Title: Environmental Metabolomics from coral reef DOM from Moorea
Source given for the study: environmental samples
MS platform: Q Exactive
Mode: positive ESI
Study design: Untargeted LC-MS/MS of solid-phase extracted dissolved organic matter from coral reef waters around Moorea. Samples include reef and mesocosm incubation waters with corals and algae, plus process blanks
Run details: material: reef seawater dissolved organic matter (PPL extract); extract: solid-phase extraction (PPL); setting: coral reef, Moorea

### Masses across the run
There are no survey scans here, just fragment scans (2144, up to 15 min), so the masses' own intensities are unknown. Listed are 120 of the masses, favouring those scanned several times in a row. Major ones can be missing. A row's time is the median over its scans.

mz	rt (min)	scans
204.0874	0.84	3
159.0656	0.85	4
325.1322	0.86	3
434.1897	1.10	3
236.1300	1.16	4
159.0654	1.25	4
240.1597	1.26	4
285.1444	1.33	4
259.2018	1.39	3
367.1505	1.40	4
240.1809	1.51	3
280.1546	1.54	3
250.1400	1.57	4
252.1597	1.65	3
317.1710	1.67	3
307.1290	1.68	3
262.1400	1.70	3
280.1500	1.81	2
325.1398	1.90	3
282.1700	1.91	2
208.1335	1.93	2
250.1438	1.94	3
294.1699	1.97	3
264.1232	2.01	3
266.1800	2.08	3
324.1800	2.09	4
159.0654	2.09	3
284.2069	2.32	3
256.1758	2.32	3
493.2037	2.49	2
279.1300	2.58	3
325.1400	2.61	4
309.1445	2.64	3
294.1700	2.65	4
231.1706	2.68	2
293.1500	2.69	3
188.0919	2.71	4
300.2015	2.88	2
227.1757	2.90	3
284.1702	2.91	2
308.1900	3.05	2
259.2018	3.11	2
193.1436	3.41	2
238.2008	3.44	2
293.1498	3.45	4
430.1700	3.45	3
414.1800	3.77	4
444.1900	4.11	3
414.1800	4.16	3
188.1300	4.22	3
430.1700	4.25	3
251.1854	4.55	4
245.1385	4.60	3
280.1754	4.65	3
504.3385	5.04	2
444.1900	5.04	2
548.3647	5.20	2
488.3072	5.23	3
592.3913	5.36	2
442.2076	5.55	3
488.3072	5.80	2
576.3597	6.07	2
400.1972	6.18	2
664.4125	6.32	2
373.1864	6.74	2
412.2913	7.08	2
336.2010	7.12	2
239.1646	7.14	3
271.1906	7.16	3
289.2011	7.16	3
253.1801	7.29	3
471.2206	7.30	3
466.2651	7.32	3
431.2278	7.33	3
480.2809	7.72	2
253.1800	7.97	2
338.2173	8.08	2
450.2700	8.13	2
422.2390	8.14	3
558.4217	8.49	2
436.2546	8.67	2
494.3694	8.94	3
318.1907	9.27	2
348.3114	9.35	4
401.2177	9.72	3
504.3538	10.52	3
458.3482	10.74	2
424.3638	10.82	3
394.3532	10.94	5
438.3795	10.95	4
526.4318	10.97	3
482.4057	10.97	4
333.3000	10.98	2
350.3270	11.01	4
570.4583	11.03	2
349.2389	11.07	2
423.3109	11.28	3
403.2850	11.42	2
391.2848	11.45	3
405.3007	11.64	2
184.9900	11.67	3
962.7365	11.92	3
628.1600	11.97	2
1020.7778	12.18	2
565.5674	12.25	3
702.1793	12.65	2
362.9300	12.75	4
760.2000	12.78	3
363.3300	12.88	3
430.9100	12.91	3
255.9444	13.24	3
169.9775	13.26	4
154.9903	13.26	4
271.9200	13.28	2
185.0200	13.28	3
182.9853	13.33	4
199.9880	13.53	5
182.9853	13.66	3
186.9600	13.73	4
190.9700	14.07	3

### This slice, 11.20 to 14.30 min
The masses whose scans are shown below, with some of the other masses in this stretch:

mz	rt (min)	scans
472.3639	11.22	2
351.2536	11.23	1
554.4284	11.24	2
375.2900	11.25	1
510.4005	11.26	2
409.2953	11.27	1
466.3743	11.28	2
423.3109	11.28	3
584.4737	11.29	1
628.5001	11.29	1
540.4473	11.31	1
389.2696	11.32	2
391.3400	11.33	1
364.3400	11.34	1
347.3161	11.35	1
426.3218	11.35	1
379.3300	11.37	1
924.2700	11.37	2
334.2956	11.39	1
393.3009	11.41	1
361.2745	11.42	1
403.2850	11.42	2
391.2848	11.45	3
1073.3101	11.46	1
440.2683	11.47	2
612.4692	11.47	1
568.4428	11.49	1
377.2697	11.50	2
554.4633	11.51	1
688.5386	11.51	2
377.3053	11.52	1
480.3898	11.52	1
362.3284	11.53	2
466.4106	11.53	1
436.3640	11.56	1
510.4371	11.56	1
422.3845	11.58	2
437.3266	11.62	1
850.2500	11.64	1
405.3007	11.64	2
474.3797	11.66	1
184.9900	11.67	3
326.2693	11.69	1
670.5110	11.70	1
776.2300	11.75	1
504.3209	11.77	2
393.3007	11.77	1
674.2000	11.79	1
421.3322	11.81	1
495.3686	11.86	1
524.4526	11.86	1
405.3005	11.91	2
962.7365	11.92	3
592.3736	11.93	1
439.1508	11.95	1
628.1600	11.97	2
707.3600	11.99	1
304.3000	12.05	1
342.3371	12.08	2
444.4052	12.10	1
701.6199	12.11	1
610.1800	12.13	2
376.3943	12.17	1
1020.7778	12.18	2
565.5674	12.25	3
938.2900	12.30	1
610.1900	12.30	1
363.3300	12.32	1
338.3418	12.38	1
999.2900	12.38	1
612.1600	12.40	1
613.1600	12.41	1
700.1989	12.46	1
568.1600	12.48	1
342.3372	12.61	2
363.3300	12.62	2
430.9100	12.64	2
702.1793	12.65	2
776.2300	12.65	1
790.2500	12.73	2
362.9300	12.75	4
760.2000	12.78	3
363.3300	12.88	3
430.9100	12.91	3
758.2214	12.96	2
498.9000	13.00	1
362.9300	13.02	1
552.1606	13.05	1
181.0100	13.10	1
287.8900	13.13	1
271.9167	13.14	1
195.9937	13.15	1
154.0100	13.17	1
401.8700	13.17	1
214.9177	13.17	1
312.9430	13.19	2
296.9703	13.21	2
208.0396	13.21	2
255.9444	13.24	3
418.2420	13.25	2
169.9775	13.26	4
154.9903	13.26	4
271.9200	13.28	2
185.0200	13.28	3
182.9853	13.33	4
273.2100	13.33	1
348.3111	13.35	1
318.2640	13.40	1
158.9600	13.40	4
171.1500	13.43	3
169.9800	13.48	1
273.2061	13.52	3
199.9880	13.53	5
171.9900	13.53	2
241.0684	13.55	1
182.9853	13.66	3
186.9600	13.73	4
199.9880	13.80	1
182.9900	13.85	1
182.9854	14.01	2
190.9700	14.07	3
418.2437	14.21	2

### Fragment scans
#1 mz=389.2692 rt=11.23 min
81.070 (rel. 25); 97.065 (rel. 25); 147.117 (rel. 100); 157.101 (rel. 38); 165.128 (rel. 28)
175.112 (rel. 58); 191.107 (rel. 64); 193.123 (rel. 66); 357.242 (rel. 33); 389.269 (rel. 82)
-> Ion formula C24H37O4+; adduct and structure open.
Peaks:
  81.070 C6H9+
  97.065 C6H9O+
  147.117 C11H15+
  157.101 C12H13+
  165.128 C11H17O+
  175.112 C12H15O+
  191.107 C12H15O2+
  193.123 C12H17O2+
  357.242 C23H33O3+ loss of CH4O
  389.269 C24H37O4+ (precursor)

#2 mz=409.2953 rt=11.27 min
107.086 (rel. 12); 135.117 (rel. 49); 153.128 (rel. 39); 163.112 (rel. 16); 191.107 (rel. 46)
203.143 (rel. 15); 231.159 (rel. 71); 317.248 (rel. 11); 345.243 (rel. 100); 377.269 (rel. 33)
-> Likely formula C24H40O5 ([M+H]+, ion C24H41O5+).
Peaks:
  107.086 C8H11+
  135.117 C10H15+
  153.128 C10H17O+
  163.112 C11H15O+
  191.107 C12H15O2+
  203.143 C14H19O+
  231.159 C12H23O4+
  317.248 C21H33O2+ loss of C3H8O3
  345.243 C22H33O3+
  377.269 C23H37O4+ loss of CH4O

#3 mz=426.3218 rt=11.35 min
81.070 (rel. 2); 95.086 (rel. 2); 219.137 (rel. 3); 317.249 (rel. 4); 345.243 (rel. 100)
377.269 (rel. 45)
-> Ion formula C24H44NO5+; adduct and structure open.
Peaks:
  317.249 C21H33O2+
  345.243 C22H33O3+
  377.269 C23H37O4+

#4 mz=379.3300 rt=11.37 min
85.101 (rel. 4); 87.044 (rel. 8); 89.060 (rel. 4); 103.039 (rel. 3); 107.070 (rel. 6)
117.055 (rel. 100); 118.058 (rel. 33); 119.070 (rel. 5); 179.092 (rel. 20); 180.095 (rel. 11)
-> By mass alone: 117.055 C5H9O3+, 107.070 C4H11O3+, 87.044 C4H7O2+.

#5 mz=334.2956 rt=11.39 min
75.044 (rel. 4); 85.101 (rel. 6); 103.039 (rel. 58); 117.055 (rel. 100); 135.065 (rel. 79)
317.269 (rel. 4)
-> Ion formula C18H40NO4+; adduct and structure open.
Peaks:
  85.101 C6H13+
  103.039 C4H7O3+
  117.055 C5H9O3+
  135.065 C5H11O4+

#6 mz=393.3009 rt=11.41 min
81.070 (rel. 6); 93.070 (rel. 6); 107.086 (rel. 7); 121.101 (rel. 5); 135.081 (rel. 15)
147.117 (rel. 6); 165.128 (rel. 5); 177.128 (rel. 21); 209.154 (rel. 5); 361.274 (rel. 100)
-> Ion formula C24H41O4+; adduct and structure open.
Peaks:
  81.070 C6H9+
  93.070 C7H9+
  107.086 C8H11+
  121.101 C9H13+
  135.081 C9H11O+
  147.117 C11H15+
  165.128 C11H17O+
  177.128 C12H17O+
  209.154 C13H21O2+
  361.274 C23H37O3+ loss of CH4O

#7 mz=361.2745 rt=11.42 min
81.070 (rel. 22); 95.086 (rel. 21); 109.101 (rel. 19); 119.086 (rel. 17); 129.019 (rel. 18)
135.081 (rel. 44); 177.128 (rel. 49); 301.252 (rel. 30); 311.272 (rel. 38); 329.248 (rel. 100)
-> Ion formula C23H37O3+; adduct and structure open.
Peaks:
  81.070 C6H9+
  95.086 C7H11+
  109.101 C8H13+
  119.086 C9H11+
  135.081 C9H11O+
  177.128 C12H17O+
  301.252 C21H33O+ loss of C2H4O2
  329.248 C22H33O2+ loss of CH4O

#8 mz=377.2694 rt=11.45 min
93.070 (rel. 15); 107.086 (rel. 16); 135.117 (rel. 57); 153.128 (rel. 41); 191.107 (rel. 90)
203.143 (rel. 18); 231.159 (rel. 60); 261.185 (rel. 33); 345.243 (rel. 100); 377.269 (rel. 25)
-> Ion formula C23H37O4+; adduct and structure open.
Peaks:
  93.070 C7H9+
  107.086 C8H11+
  135.117 C10H15+
  153.128 C10H17O+
  191.107 C12H15O2+
  203.143 C14H19O+
  231.159 C12H23O4+
  261.185 C17H25O2+
  345.243 C22H33O3+ loss of CH4O
  377.269 C23H37O4+ (precursor)

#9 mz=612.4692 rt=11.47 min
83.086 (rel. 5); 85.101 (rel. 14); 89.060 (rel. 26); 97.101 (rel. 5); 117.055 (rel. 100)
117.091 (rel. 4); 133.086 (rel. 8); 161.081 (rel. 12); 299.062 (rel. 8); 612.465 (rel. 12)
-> Likely formula C31H62O10 ([M+NH4]+, ion C31H66NO10+). Class: Carboxylic acids and derivatives.
Peaks:
  83.086 C6H11+
  85.101 C6H13+
  89.060 C4H9O2+
  97.101 C7H13+
  117.055 C5H9O3+
  117.091 C6H13O2+
  133.086 C6H13O3+
  161.081 C7H13O4+
  612.465 C31H66NO10+ (precursor)
Ranked candidates for C31H62O10 [M+NH4]+:
  CCCCCCCCCCCCCCOCCOCCOCCOCCOCCOCCOCCOCC(=O)OC (in silico) 0.20
  something else 0.80

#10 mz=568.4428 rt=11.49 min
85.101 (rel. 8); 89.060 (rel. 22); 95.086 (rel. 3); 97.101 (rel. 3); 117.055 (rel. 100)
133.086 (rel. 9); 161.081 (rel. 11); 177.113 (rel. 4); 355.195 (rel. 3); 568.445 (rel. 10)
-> Likely formula C29H58O9 ([M+NH4]+, ion C29H62NO9+).
Peaks:
  85.101 C6H13+
  89.060 C4H9O2+
  117.055 C5H9O3+
  133.086 C6H13O3+
  161.081 C7H13O4+
  568.445 C29H62NO9+ (precursor)
Ranked candidates for C29H58O9 [M+NH4]+:
  CCCCCCCCCCCCCCOCCOCCOCCOCCOCCOCCOCC(=O)OC (in silico) 0.21
  something else 0.79

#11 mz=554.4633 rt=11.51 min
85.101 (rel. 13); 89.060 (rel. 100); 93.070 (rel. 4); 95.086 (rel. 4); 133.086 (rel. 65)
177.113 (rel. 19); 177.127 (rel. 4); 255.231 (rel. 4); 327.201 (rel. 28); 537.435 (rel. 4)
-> Likely formula C29H60O8 ([M+NH4]+, ion C29H64NO8+).
Peaks:
  85.101 C6H13+
  327.201 C14H31O8+
Ranked candidates for C29H60O8 [M+NH4]+:
  CCCCCCCCCCCCCCCOCCOCCOCCOCCOCCOCCOCCO 0.41
  CC(C)CCCC(C)CCCC(C)CCOCCOCCOCCOCCOCCOCCOCCO 0.04
  something else 0.55

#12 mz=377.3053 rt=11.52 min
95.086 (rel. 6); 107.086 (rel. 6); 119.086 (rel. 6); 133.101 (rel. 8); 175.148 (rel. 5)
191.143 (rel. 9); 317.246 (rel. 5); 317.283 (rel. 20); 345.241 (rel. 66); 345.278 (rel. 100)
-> Ion formula C24H41O3+; adduct and structure open.
Peaks:
  95.086 C7H11+
  107.086 C8H11+
  119.086 C9H11+
  133.101 C10H13+
  175.148 C13H19+
  191.143 C13H19O+
  345.278 C23H37O2+ loss of CH4O

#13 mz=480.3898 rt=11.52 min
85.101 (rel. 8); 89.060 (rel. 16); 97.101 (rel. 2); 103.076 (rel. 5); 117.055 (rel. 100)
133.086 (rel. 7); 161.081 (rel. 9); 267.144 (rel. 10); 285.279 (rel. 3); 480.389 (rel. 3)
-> Likely formula C25H50O7 ([M+NH4]+, ion C25H54NO7+).
Peaks:
  85.101 C6H13+
  103.076 C5H11O2+
  117.055 C5H9O3+
  161.081 C7H13O4+
  267.144 C11H23O7+
  480.389 C25H54NO7+ (precursor)
Ranked candidates for C25H50O7 [M+NH4]+:
  CCCCCCCCCCCCCCOCCOCCOCCOCCOCC(=O)OC (in silico) 0.22
  something else 0.78

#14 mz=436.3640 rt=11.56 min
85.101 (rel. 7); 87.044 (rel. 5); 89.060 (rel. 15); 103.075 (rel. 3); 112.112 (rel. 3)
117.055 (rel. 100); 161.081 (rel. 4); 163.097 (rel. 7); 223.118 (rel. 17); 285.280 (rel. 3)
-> Likely formula C23H46O6 ([M+NH4]+, ion C23H50NO6+).
Peaks:
  85.101 C6H13+
  87.044 C4H7O2+
  117.055 C5H9O3+
  163.097 C7H15O4+
  223.118 C9H19O6+
Ranked candidates for C23H46O6 [M+NH4]+:
  CCCCCCCCCCCCCCOCCOCCOCCOCC(=O)OC (in silico) 0.20
  something else 0.80

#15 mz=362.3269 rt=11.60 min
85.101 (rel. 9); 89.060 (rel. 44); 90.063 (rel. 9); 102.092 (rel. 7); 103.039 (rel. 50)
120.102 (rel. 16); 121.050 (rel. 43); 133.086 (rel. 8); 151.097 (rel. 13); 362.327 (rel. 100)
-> Ion formula C20H44NO4+; adduct and structure open.
Peaks:
  85.101 C6H13+
  102.092 C5H12NO+
  103.039 C4H7O3+
  120.102 C5H14NO2+
  121.050 C4H9O4+
  151.097 C6H15O4+
  362.327 C20H44NO4+ (precursor)
Ranked candidates for C20H44NO4 [M]+:
  CCCCCCCCCCCCOCC(O)C[N+](C)(CCO)CCO 0.34
  something else 0.66

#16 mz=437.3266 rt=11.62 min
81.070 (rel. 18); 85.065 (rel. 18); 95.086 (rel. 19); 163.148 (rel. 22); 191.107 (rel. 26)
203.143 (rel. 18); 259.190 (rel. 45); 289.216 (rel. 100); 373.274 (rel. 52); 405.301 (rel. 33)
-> Best ion formula, uncertain: C26H45O5+.
Peaks:
  81.070 C6H9+
  85.065 C5H9O+
  95.086 C7H11+
  163.148 C12H19+
  191.107 C12H15O2+
  203.143 C14H19O+
  259.190 C14H27O4+
  289.216 C19H29O2+
  373.274 C24H37O3+
  405.301 C25H41O4+ loss of CH4O

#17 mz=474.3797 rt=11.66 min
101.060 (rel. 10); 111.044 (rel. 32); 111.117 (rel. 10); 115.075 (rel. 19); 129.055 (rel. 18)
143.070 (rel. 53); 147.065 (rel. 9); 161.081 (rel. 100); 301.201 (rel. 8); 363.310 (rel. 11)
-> Ion formula C26H52NO6+; adduct and structure open.
Peaks:
  101.060 C5H9O2+
  111.044 C6H7O2+
  111.117 C8H15+
  115.075 C6H11O2+
  129.055 C6H9O3+
  143.070 C7H11O3+
  147.065 C6H11O4+
  161.081 C7H13O4+
  301.201 C16H29O5+
  363.310 C20H43O5+

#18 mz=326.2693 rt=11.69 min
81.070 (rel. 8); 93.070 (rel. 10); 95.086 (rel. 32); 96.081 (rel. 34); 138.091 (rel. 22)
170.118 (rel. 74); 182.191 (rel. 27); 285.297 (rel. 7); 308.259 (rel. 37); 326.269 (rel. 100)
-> Likely formula C19H35NO3 ([M+H]+, ion C19H36NO3+).
Peaks:
  81.070 C6H9+
  93.070 C7H9+
  95.086 C7H11+
  96.081 C6H10N+
  138.091 C8H12NO+
  170.118 C9H16NO2+
  182.191 C12H24N+
  308.259 C19H34NO2+ loss of H2O
  326.269 C19H36NO3+ (precursor)

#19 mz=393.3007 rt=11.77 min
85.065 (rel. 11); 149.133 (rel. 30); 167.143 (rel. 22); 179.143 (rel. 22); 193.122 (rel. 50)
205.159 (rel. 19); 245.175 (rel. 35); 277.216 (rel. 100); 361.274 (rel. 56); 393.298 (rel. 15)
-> Ion formula C24H41O4+; adduct and structure open.
Peaks:
  85.065 C5H9O+
  149.133 C11H17+
  167.143 C11H19O+
  179.143 C12H19O+
  193.122 C12H17O2+
  205.159 C14H21O+
  245.175 C13H25O4+
  277.216 C18H29O2+
  361.274 C23H37O3+ loss of CH4O
  393.298 C24H41O4+ (precursor)

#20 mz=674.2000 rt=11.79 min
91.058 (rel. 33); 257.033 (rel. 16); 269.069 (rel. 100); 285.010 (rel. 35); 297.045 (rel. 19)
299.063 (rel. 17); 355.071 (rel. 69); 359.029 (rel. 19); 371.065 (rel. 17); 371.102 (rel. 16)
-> Not annotated.

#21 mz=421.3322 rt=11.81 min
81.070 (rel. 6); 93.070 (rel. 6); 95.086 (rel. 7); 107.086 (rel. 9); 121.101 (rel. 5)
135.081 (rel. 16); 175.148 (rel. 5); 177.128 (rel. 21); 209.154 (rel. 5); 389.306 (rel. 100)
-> Ion formula C26H45O4+; adduct and structure open.
Peaks:
  81.070 C6H9+
  93.070 C7H9+
  95.086 C7H11+
  107.086 C8H11+
  121.101 C9H13+
  135.081 C9H11O+
  175.148 C13H19+
  177.128 C12H17O+
  209.154 C13H21O2+
  389.306 C25H41O3+ loss of CH4O

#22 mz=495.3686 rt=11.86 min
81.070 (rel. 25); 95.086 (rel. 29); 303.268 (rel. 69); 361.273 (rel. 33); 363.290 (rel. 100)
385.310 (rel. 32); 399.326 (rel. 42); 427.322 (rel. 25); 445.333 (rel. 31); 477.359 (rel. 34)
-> Likely formula C29H50O6 ([M+H]+, ion C29H51O6+).
Peaks:
  81.070 C6H9+
  95.086 C7H11+
  303.268 C21H35O+
  361.273 C23H37O3+
  363.290 C23H39O3+
  385.310 C26H41O2+
  399.326 C27H43O2+
  427.322 C28H43O3+
  445.333 C28H45O4+
  477.359 C29H49O5+ loss of H2O

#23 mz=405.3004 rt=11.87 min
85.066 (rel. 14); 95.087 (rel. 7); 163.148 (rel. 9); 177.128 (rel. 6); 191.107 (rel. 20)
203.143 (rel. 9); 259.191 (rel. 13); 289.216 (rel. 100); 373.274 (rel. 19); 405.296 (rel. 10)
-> Likely formula C25H40O4 ([M+H]+, ion C25H41O4+).
Peaks:
  163.148 C12H19+
  177.128 C12H17O+
  191.107 C12H15O2+
  203.143 C14H19O+
  259.191 C14H27O4+
  289.216 C19H29O2+
  373.274 C24H37O3+ loss of CH4O
  405.296 C25H41O4+ (precursor)

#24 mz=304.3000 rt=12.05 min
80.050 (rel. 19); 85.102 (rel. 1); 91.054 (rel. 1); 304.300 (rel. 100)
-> [M]+ of C21H38N: Cetylpyridinium, CCCCCCCCCCCCCCCC[n+]1ccccc1, or an isomer much like it. Class: Pyridines and derivatives.
Peaks:
  80.050 C5H6N+
  304.300 C21H38N+ (precursor)

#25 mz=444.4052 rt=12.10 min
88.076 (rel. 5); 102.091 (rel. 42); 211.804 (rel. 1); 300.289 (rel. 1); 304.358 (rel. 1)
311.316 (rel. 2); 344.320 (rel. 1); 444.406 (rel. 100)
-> Ion formula C26H54NO4+; adduct and structure open.
Peaks:
  88.076 C4H10NO+
  102.091 C5H12NO+
  444.406 C26H54NO4+ (precursor)
Ranked candidates for C26H54NO4 [M]+:
  CCCCCCCCCCCCCC(=O)OC(CC(C)(C)C)C[N+](C)(CCO)CCO 0.10
  something else 0.90

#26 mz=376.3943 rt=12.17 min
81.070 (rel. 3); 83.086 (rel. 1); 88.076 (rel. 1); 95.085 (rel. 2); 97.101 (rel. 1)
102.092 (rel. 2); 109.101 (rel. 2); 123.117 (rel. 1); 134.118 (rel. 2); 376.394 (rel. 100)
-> Ion formula C26H50N+; adduct and structure open.
Peaks:
  81.070 C6H9+
  83.086 C6H11+
  95.085 C7H11+
  97.101 C7H13+
  109.101 C8H13+
  123.117 C9H15+
  376.394 C26H50N+ (precursor)

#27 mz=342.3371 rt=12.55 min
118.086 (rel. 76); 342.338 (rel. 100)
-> Ion formula C21H44NO2+; adduct and structure open.
Peaks:
  118.086 C5H12NO2+
  342.338 C21H44NO2+ (precursor)

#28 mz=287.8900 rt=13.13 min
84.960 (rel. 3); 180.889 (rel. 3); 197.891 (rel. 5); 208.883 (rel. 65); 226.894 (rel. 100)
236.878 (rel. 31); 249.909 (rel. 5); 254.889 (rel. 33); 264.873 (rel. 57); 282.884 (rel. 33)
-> Reads as inorganic or metal-containing ion.

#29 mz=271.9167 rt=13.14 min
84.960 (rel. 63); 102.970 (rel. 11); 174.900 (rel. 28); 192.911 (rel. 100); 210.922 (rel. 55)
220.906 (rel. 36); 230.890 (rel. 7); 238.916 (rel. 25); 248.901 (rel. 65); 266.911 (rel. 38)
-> Reads as inorganic or metal-containing ion.

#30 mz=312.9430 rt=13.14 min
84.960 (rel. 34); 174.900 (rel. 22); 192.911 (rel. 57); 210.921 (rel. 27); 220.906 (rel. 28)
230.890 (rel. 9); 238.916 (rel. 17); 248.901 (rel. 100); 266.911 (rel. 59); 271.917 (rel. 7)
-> Reads as inorganic or metal-containing ion.

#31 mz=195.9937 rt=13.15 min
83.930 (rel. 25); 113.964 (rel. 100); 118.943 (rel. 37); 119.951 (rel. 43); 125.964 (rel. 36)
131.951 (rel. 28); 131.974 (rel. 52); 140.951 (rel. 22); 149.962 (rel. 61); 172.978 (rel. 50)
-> Reads as inorganic or metal-containing ion.

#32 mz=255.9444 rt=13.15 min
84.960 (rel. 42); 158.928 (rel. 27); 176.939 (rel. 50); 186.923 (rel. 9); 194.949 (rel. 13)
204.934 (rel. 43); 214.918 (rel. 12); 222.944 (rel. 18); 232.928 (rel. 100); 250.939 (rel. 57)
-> Reads as inorganic or metal-containing ion.

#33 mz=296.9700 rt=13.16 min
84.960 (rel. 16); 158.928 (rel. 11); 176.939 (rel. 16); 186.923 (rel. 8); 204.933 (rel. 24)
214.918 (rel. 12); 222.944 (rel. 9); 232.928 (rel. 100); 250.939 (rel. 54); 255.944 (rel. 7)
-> Reads as inorganic or metal-containing ion.

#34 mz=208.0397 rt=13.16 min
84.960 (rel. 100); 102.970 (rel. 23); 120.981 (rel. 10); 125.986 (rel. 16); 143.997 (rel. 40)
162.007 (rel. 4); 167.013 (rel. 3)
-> Reads as calcium adduct ion (CaC7H10N3O2+).

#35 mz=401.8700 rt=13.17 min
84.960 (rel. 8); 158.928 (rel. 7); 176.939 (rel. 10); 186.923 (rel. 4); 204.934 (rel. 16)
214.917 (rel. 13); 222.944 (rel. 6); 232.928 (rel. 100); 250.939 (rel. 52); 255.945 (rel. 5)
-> Reads as inorganic or metal-containing ion.

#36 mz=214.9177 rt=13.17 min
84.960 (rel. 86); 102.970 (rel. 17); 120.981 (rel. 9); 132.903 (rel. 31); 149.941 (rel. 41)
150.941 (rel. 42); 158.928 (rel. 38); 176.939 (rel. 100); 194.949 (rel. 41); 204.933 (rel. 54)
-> Reads as inorganic or metal-containing ion.

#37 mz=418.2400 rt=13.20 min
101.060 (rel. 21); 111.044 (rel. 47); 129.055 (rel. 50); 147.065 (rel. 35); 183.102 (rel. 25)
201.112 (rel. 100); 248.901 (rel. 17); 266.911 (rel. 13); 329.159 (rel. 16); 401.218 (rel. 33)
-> By mass alone: 129.055 C6H9O3+, 111.044 C6H7O2+, 101.060 C5H9O2+.

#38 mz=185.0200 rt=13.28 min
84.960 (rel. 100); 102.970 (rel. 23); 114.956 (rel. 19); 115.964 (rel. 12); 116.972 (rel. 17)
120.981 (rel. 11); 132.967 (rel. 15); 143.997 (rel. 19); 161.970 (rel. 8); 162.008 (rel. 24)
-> Reads as inorganic or metal-containing ion.

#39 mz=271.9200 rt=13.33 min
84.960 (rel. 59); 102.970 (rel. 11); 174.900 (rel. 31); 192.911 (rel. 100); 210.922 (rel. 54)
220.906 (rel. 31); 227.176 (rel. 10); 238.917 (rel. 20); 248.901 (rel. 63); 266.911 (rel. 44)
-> Reads as inorganic or metal-containing ion.

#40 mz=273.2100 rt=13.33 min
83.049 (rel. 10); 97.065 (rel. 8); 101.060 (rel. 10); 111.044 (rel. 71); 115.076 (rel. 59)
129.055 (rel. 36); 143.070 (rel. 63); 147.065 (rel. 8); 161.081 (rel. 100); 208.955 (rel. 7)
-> Unassigned.

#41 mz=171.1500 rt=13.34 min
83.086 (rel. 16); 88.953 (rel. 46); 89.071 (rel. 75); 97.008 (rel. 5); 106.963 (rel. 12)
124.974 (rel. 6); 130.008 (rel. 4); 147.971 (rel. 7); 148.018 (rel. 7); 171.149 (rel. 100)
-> Likely formula C9H18N2O ([M+H]+, ion C9H19N2O+).
Peaks:
  83.086 C6H11+ loss of C3H8N2O
  89.071 C3H9N2O+ loss of C6H10
  171.149 C9H19N2O+ (precursor)

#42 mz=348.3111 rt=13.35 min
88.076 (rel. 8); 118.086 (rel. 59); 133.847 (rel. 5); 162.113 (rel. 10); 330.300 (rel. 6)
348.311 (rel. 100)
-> Ion formula C19H42NO4+; adduct and structure open.
Peaks:
  88.076 C4H10NO+
  118.086 C5H12NO2+
  162.113 C7H16NO3+
  330.300 C19H40NO3+ loss of H2O
  348.311 C19H42NO4+ (precursor)
Ranked candidates for C19H41NO4 [M+H]+:
  1-dodecoxy-3-[2-(2-hydroxyethoxy)ethylamino]propan-2-ol, CCCCCCCCCCCCOCC(O)CNCCOCCO 0.11
  1-[bis(2-hydroxyethyl)amino]-3-dodecoxypropan-2-ol, CCCCCCCCCCCCOCC(O)CN(CCO)CCO 0.03
  something else 0.86

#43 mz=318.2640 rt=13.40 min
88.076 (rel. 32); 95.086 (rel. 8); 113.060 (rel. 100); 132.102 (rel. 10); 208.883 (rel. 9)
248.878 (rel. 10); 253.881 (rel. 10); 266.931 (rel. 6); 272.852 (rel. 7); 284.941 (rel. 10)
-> Best ion formula, uncertain: C17H36NO4+.
Peaks:
  95.086 C7H11+
  113.060 C6H9O2+

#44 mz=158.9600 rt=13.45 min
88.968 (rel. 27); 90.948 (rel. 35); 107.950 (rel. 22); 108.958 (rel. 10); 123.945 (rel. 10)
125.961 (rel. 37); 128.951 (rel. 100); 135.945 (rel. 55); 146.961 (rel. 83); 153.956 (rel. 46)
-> Reads as inorganic or metal-containing ion.

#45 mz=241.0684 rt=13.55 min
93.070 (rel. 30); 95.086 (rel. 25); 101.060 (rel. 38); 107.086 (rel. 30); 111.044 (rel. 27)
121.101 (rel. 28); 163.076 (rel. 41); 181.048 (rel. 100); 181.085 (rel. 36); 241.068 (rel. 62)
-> Likely formula C9H14O6 ([M+Na]+, ion C9H14NaO6+).
Peaks:
  93.070 C7H9+
  95.086 C7H11+
  101.060 C5H9O2+
  111.044 C6H7O2+
  181.048 C7H10NaO4+ loss of C2H4O2
  241.068 C9H14NaO6+ (precursor)
Ranked candidates for C9H14O6 [M+Na]+:
  triacetin, CC(=O)OCC(COC(C)=O)OC(C)=O 0.16
  something else 0.84

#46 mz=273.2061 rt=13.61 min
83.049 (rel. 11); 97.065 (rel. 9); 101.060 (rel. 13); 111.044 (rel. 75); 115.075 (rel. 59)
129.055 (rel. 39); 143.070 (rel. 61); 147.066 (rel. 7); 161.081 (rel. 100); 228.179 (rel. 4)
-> Likely formula C15H28O4 ([M+H]+, ion C15H29O4+).
Peaks:
  83.049 C5H7O+
  97.065 C6H9O+
  101.060 C5H9O2+
  111.044 C6H7O2+
  115.075 C6H11O2+
  129.055 C6H9O3+
  143.070 C7H11O3+
  147.066 C6H11O4+
  161.081 C7H13O4+

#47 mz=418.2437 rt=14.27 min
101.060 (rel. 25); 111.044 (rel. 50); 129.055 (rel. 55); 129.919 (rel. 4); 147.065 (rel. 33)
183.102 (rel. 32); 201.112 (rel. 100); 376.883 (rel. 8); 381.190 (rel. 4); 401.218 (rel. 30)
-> Ion formula C20H36NO8+; adduct and structure open.
Peaks:
  101.060 C5H9O2+
  111.044 C6H7O2+
  129.055 C6H9O3+
  147.065 C6H11O4+
  183.102 C10H15O3+
  201.112 C10H17O4+
  401.218 C20H33O8+ loss of NH3

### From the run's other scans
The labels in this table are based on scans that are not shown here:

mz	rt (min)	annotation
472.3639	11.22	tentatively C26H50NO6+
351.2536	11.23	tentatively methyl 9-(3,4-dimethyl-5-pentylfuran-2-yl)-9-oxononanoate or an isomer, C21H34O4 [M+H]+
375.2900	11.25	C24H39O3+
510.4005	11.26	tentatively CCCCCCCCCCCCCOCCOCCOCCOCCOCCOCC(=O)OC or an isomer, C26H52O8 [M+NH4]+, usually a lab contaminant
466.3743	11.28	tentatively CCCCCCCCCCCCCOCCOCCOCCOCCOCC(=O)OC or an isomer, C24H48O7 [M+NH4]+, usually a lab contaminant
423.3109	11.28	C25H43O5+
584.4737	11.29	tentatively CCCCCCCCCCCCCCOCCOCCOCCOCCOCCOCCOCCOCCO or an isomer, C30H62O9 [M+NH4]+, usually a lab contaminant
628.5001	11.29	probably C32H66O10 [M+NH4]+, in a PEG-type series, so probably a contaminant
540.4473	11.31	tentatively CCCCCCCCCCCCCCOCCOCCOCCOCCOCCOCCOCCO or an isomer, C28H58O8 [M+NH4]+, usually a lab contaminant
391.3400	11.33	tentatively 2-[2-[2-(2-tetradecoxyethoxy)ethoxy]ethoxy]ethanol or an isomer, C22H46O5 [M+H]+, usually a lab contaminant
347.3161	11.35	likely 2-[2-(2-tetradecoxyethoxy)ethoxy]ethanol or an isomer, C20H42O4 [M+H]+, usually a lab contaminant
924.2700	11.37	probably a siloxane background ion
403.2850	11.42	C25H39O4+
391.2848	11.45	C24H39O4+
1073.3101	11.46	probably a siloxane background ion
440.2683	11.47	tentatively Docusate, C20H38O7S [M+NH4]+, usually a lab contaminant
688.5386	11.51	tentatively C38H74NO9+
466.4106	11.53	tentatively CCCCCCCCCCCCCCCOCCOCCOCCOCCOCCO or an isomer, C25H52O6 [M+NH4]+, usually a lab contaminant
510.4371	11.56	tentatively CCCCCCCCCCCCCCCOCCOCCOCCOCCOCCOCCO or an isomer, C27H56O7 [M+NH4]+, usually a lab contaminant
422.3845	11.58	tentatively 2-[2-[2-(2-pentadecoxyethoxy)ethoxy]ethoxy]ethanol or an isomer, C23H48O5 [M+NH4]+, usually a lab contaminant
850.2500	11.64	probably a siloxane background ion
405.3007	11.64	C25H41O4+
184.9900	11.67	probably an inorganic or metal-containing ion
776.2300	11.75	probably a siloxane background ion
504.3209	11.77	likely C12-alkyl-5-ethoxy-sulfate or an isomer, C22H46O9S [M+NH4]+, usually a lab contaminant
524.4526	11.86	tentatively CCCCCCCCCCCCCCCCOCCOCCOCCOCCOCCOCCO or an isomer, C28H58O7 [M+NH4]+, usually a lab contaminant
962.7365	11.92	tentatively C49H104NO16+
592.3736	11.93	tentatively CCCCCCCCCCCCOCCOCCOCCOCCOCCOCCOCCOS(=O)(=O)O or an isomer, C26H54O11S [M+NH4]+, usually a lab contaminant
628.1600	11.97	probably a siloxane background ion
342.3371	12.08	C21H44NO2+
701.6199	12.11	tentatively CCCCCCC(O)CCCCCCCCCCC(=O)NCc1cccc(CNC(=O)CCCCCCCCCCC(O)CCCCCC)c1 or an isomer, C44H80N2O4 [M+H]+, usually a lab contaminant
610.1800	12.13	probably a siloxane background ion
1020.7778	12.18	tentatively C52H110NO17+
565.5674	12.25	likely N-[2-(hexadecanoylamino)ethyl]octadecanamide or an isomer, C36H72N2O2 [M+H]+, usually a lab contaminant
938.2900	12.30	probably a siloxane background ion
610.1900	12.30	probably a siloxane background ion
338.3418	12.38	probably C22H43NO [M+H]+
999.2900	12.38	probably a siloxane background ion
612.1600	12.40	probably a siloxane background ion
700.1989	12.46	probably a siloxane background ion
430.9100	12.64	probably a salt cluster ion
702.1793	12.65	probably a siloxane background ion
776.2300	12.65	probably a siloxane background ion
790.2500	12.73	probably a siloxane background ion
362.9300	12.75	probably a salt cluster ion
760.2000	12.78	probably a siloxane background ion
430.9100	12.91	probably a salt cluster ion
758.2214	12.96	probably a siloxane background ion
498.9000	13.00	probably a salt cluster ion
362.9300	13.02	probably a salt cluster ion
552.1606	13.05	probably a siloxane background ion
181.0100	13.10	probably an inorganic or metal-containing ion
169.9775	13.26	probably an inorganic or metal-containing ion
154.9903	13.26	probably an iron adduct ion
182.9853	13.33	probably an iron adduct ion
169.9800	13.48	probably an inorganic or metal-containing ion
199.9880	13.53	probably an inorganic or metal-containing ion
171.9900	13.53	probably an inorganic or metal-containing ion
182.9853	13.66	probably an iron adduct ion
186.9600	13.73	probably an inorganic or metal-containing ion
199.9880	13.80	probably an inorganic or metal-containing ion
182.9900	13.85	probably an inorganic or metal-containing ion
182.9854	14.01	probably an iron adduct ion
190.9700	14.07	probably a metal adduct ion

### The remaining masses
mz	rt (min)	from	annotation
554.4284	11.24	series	likely a PEG-type polymer or detergent, in a series with steps of C2H4O
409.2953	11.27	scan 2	probably C24H40O5 [M+H]+
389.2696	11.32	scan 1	C24H37O4+
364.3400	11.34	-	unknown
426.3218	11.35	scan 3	C24H44NO5+
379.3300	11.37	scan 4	unknown
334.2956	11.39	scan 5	C18H40NO4+
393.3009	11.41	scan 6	C24H41O4+
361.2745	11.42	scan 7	C23H37O3+
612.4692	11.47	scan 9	probably C31H62O10 [M+NH4]+
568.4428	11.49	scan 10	probably C29H58O9 [M+NH4]+
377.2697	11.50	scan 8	C23H37O4+
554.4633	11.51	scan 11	probably C29H60O8 [M+NH4]+
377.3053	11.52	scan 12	C24H41O3+
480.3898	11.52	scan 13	probably C25H50O7 [M+NH4]+
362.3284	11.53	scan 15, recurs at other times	C20H44NO4+ (perhaps background, or a peak's tail)
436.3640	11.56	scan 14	probably C23H46O6 [M+NH4]+
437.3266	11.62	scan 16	tentatively C26H45O5+
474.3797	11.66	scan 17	C26H52NO6+
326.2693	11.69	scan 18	probably C19H35NO3 [M+H]+
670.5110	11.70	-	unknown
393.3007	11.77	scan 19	C24H41O4+
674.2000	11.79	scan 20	unknown
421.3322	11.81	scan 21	C26H45O4+
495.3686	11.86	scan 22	probably C29H50O6 [M+H]+
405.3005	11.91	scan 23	probably C25H40O4 [M+H]+
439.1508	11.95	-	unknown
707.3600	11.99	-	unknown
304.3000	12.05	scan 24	Cetylpyridinium or an isomer, C21H38N [M]+, usually a lab contaminant
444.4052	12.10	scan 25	C26H54NO4+
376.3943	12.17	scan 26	C26H50N+
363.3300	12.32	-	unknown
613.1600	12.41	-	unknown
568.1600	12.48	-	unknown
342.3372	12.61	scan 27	C21H44NO2+
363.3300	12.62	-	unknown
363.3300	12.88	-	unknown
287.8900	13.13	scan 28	probably an inorganic or metal-containing ion
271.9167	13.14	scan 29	probably an inorganic or metal-containing ion
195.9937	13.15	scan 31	probably an inorganic or metal-containing ion
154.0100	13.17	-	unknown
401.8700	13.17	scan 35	probably an inorganic or metal-containing ion
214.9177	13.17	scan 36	probably an inorganic or metal-containing ion
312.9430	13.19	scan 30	probably an inorganic or metal-containing ion
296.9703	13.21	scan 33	probably an inorganic or metal-containing ion
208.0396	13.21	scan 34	probably a calcium adduct ion
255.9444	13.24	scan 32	probably an inorganic or metal-containing ion
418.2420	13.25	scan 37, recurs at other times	unknown (perhaps background, or a peak's tail)
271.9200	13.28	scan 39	probably an inorganic or metal-containing ion
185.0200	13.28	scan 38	probably an inorganic or metal-containing ion
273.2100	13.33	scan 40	unknown
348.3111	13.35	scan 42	C19H42NO4+
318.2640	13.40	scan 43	tentatively C17H36NO4+
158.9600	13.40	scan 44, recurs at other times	probably an inorganic or metal-containing ion (perhaps background, or a peak's tail)
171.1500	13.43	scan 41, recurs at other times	probably C9H18N2O [M+H]+ (perhaps background, or a peak's tail)
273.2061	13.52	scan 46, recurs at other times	probably C15H28O4 [M+H]+ (perhaps background, or a peak's tail)
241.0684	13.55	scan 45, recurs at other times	probably C9H14O6 [M+Na]+ (perhaps background, or a peak's tail)
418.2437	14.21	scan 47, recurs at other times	C20H36NO8+ (perhaps background, or a peak's tail)